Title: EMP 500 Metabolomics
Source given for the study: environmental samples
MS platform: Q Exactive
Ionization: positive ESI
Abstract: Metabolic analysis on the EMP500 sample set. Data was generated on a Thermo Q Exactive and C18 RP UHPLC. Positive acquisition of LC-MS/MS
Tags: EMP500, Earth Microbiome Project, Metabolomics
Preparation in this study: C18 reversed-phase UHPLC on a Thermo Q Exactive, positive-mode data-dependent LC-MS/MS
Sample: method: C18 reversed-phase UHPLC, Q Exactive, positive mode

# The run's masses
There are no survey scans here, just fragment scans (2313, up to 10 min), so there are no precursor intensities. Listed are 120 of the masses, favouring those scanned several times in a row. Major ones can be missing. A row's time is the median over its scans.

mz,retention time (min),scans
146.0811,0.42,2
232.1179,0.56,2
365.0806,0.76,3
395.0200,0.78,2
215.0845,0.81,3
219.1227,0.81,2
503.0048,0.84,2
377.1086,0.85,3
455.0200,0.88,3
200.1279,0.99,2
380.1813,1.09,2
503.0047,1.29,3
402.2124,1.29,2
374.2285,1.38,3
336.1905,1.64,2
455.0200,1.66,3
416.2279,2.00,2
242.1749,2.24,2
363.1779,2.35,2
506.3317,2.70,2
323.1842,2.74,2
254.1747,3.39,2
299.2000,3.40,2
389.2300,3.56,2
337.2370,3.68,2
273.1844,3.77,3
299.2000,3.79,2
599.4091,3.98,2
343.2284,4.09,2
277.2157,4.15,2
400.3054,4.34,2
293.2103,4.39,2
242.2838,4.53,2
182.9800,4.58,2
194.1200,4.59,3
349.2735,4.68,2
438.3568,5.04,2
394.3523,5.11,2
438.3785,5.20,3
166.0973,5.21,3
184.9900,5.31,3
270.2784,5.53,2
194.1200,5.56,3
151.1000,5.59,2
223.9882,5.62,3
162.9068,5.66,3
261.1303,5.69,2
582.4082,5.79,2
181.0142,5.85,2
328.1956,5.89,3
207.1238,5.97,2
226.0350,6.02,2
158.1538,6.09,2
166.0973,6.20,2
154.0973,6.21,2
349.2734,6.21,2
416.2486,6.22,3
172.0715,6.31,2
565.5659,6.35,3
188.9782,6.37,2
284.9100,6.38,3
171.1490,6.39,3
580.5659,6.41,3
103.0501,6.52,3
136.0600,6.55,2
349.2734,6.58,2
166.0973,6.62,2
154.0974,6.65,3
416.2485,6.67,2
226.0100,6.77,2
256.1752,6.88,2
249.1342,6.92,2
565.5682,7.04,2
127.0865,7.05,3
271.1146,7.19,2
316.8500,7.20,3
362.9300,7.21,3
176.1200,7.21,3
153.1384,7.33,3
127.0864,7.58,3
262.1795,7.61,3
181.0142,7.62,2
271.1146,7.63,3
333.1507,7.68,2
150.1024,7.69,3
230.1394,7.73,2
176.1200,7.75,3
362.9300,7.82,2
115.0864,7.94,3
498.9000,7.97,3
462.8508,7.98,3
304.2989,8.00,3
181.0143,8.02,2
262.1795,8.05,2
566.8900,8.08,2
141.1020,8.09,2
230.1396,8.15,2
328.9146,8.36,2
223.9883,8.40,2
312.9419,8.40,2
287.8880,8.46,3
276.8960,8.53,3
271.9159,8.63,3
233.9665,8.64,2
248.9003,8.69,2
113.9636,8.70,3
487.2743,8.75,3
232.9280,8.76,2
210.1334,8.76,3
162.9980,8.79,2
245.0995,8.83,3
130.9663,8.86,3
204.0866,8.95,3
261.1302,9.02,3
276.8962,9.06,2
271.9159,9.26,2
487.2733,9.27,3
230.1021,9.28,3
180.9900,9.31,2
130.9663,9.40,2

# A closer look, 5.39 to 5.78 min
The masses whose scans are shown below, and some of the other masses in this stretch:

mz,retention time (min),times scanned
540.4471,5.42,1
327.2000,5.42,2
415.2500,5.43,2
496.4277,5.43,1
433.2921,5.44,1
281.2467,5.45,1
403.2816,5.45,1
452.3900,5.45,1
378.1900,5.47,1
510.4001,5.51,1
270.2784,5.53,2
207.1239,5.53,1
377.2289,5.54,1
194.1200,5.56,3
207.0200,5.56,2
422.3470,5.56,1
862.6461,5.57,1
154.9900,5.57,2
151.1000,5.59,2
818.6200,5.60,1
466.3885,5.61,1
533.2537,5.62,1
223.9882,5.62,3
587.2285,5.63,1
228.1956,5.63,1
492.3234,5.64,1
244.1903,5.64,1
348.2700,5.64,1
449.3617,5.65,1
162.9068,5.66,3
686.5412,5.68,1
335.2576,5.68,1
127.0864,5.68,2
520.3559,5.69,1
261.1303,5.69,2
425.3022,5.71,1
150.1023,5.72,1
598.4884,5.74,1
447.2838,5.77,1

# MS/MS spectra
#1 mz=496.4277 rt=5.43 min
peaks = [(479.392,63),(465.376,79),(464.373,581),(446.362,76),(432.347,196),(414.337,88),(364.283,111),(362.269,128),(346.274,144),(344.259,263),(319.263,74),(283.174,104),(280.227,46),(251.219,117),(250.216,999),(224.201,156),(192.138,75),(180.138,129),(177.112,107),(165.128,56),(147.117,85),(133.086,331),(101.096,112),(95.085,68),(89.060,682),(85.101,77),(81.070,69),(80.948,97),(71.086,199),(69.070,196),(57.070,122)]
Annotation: Small ions: 165.128 C11H17O+, 147.117 C11H15+, 133.086 C6H13O3+, 101.096 C6H13O+, 95.085 C7H11+, 89.060 C4H9O2+, 85.101 C6H13+, 81.070 C6H9+, 71.086 C5H11+, 69.070 C5H9+, 57.070 C4H9+. Often a marker: 133.086 (polyethylene glycol unit), 89.060 (polyethylene glycol unit); isomers are possible.

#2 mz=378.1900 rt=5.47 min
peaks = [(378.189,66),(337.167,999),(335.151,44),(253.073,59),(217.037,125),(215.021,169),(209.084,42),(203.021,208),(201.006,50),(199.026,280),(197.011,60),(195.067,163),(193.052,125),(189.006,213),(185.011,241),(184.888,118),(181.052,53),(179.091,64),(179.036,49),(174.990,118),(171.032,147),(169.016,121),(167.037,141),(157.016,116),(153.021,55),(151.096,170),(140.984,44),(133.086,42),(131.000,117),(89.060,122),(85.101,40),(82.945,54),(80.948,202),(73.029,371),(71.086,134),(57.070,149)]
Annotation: Small ions: 89.060 C4H9O2+, 73.029 C3H5O2+, 71.086 C5H11+, 57.070 C4H9+.

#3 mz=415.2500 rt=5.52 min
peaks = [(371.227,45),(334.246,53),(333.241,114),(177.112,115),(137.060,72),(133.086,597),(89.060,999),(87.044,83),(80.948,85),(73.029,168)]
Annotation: Small ions: 133.086 C6H13O3+, 89.060 C4H9O2+, 87.044 C4H7O2+, 73.029 C3H5O2+. Often a marker: 133.086 (polyethylene glycol unit), 89.060 (polyethylene glycol unit); isomers are possible. Ranked ion formulas (unconfirmed): C22H39O5S+, score 0.27.

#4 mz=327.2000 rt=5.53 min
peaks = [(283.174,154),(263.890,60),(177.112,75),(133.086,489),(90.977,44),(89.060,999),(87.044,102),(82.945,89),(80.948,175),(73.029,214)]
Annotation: [M+H]+ of C14H30O8, probably heptaethylene glycol, OCCOCCOCCOCCOCCOCCOCCO. (p = 0.73). Likely class: Organooxygen compounds.
Peak formulas, by exact mass: m/z 73.029 C3H5O2+ | m/z 87.044 C4H7O2+ | m/z 89.060 C4H9O2+ (*CCOCCO) | m/z 133.086 C6H13O3+ (*CCOCCOCCO) | m/z 177.112 C8H17O4+ (*CCOCCOCCOCCO) | m/z 283.174 C12H27O7+
Structure candidates for C14H30O8 [M+H]+, most likely first: heptaethylene glycol, OCCOCCOCCOCCOCCOCCOCCO, p=0.73 | something else, p=0.27

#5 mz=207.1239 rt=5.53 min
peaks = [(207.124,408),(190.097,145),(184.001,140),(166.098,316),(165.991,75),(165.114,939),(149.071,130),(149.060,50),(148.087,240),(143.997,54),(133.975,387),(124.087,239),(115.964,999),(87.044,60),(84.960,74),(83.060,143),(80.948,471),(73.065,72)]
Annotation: Ion formula C10H15N4O+; adduct and structure open. (p = 1.00).
Peak formulas, by exact mass: m/z 73.065 C4H9O+ | m/z 83.060 C4H7N2+ | m/z 124.087 C6H10N3+ | m/z 148.087 C8H10N3+ | m/z 149.071 C8H9N2O+ | m/z 165.114 C8H13N4+ | m/z 166.098 C8H12N3O+ | m/z 190.097 C10H12N3O+ | m/z 207.124 C10H15N4O+ precursor

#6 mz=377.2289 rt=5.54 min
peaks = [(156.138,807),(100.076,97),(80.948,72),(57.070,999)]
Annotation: Ion formula probably C20H34NaO5+. Another ion of the same compound would help confirm this. (p = 0.74).
Peak formulas, by exact mass: m/z 57.070 C4H9+

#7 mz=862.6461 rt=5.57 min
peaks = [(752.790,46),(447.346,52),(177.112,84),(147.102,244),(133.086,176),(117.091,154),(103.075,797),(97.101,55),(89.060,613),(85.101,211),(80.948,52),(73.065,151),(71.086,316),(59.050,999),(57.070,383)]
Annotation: Ion C43H92NO15+, likely [M+NH4]+ of C43H88O15; structure open. (p = 0.86). Likely class: Organooxygen compounds.
Peak formulas, by exact mass: m/z 57.070 C4H9+ | m/z 59.050 C3H7O+ | m/z 71.086 C5H11+ | m/z 73.065 C4H9O+ | m/z 85.101 C6H13+ | m/z 89.060 C4H9O2+ | m/z 97.101 C7H13+ | m/z 103.075 C5H11O2+ | m/z 117.091 C6H13O2+ | m/z 133.086 C6H13O3+ | m/z 147.102 C7H15O3+ | m/z 177.112 C8H17O4+ | m/z 447.346 C28H47O4+

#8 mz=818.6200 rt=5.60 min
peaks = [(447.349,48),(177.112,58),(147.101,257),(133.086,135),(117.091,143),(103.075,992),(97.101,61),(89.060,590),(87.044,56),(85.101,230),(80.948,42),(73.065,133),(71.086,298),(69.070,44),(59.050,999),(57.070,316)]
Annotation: Ion C41H88NO14+, likely [M+NH4]+ of C41H84O14; structure open. This scan alone may not settle the call. (p = 0.76).
Peak formulas, by exact mass: m/z 57.070 C4H9+ | m/z 59.050 C3H7O+ | m/z 69.070 C5H9+ | m/z 71.086 C5H11+ | m/z 73.065 C4H9O+ | m/z 85.101 C6H13+ | m/z 87.044 C4H7O2+ | m/z 89.060 C4H9O2+ | m/z 97.101 C7H13+ | m/z 103.075 C5H11O2+ | m/z 117.091 C6H13O2+ | m/z 133.086 C6H13O3+ | m/z 147.101 C7H15O3+ | m/z 177.112 C8H17O4+
Structure candidates for C41H84O14 [M+NH4]+, most likely first: CCCCCCCCCCCCCCCOCCOCCOCCOCCOCCOCCOCCOCCOCCOCCOCCOCCOCCO, p=0.37 | something else, p=0.63

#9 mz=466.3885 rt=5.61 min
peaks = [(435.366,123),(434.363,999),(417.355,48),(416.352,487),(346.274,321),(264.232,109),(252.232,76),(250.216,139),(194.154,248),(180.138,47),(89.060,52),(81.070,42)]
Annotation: Ion formula probably C28H52NO4+. (p = 0.70).
Peak formulas, by exact mass: m/z 81.070 C6H9+ | m/z 180.138 C11H18NO+ | m/z 194.154 C12H20NO+ | m/z 250.216 C16H28NO+ | m/z 252.232 C16H30NO+ | m/z 264.232 C17H30NO+ | m/z 416.352 C27H46NO2+ | m/z 434.363 C27H48NO3+

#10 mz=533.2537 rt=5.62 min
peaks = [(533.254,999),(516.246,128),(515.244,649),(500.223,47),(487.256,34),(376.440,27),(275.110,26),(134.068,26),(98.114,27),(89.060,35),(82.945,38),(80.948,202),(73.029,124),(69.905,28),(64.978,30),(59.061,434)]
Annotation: Ion formula probably C33H33N4O3+. (p = 0.57).
Peak formulas, by exact mass: m/z 59.061 C2H7N2+ | m/z 73.029 C3H5O2+ | m/z 515.244 C33H31N4O2+ | m/z 533.254 C33H33N4O3+ precursor

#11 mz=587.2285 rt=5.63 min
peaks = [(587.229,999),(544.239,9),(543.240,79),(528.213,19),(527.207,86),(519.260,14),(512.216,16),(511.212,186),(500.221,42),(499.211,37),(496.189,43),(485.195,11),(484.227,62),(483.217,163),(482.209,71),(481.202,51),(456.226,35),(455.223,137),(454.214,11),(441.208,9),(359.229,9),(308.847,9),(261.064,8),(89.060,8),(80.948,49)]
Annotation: Ion C35H31N4O5+, likely [M+H]+ of C35H30N4O5; structure open. (p = 0.73). Likely class: Tetrapyrroles and derivatives.
Peak formulas, by exact mass: m/z 484.227 C34H30NO2+ | m/z 499.211 C32H27N4O2+ | m/z 500.221 C34H30NO3+ | m/z 511.212 C33H27N4O2+ | m/z 527.207 C33H27N4O3+ | m/z 543.240 C34H31N4O3+ | m/z 587.229 C35H31N4O5+ precursor
Structure candidates for C35H30N4O5 [M+H]+, most likely first: C=CC1=C(C)c2cc3[nH]c(c(C=CC(=O)O)c3C)c3c4nc(cc5[nH]c(cc1n2)c(C)c5C=C)C(C)=C4C(=O)C3C(=O)OC, p=0.44 | something else, p=0.56

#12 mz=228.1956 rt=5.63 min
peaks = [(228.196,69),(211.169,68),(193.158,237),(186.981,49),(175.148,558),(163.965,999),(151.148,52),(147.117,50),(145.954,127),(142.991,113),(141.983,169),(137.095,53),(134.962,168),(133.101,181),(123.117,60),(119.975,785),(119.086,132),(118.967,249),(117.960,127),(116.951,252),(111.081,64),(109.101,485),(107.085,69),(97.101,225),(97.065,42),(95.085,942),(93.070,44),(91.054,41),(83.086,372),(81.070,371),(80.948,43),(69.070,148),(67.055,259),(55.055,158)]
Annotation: Ion formula C13H26NO2+; adduct and structure open. (p = 0.99).
Peak formulas, by exact mass: m/z 55.055 C4H7+ | m/z 67.055 C5H7+ | m/z 69.070 C5H9+ | m/z 81.070 C6H9+ | m/z 83.086 C6H11+ | m/z 91.054 C7H7+ | m/z 93.070 C7H9+ | m/z 95.085 C7H11+ | m/z 97.065 C6H9O+ | m/z 97.101 C7H13+ | m/z 107.085 C8H11+ | m/z 109.101 C8H13+ | m/z 111.081 C7H11O+ | m/z 119.086 C9H11+ | m/z 123.117 C9H15+ | m/z 133.101 C10H13+ | m/z 147.117 C11H15+ | m/z 151.148 C11H19+ | m/z 175.148 C13H19+ | m/z 193.158 C13H21O+ | m/z 211.169 C13H23O2+ | m/z 228.196 C13H26NO2+ precursor

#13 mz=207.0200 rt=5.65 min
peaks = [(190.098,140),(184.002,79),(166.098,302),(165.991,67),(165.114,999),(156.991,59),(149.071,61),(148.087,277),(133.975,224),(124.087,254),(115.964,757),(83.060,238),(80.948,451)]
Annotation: Unassigned.

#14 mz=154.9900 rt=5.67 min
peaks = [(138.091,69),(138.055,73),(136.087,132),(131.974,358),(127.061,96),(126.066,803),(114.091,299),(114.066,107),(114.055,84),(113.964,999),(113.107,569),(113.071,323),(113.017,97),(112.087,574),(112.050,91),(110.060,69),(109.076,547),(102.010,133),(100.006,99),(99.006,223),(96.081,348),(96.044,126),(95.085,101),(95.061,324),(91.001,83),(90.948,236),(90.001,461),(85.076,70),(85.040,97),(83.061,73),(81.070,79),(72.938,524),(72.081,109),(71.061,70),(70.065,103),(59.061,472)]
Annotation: Reads as iron adduct ion (FeC4H7N2O+). (p = 0.93)

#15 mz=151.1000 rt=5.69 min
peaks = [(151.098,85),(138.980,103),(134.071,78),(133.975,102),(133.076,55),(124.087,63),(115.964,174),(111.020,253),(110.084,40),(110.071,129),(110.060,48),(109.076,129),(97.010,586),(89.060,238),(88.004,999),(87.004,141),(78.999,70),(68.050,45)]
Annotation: No annotation.

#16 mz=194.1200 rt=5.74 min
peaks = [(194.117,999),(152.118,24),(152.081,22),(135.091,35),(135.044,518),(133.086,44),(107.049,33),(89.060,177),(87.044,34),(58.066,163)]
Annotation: Ion C11H16NO2+, likely [M+H]+ of C11H15NO2; structure open. (p = 0.89).
Peak formulas, by exact mass: m/z 58.066 C3H8N+ | m/z 87.044 C4H7O2+ | m/z 107.049 C7H7O+ | m/z 135.044 C8H7O2+ | m/z 194.117 C11H16NO2+ precursor

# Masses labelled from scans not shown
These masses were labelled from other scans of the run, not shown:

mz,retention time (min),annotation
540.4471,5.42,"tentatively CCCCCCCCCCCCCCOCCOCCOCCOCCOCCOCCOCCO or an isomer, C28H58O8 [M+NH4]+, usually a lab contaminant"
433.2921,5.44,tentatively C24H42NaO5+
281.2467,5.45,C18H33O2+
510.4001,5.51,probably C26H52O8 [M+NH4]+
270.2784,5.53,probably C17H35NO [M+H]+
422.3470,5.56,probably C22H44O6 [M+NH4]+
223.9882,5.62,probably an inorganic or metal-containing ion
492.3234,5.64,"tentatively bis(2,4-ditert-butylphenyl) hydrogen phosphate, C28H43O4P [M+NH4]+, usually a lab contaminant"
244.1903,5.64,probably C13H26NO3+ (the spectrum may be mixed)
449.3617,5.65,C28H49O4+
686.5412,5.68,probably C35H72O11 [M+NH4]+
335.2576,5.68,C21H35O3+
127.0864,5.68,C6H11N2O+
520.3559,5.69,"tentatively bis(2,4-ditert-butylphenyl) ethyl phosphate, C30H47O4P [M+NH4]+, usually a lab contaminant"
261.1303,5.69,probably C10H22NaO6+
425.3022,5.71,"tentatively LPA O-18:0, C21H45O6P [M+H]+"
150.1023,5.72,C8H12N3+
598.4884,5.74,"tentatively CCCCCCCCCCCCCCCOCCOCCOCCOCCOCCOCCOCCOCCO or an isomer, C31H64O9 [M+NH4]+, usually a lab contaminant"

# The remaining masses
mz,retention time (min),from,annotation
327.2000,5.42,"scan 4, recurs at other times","likely heptaethylene glycol, C14H30O8 [M+H]+, usually a lab contaminant (perhaps background, or a peak's tail)"
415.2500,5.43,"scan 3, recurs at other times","unknown (perhaps background, or a peak's tail)"
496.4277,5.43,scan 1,unknown
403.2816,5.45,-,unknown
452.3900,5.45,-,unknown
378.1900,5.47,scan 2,unknown
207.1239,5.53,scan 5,C10H15N4O+
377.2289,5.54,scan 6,tentatively C20H34NaO5+
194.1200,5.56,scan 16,probably C11H15NO2 [M+H]+
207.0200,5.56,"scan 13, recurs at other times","unknown (perhaps background, or a peak's tail)"
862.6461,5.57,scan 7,probably C43H88O15 [M+NH4]+
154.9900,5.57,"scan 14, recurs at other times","probably an iron adduct ion (perhaps background, or a peak's tail)"
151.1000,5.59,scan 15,unknown
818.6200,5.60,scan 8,probably C41H84O14 [M+NH4]+
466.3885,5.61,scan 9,tentatively C28H52NO4+
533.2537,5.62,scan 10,tentatively C33H33N4O3+
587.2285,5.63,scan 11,probably C35H30N4O5 [M+H]+
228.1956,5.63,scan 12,C13H26NO2+
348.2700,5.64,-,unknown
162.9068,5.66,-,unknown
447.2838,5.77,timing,probably [M+Na]+ of the molecule that gives 425.3022 (tentatively LPA O-18:0)

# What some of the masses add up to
- At 5.71 min, 2 masses probably come from one molecule, tentatively LPA O-18:0 (C21H45O6P): 425.3022 [M+H]+ and 447.2838 [M+Na]+.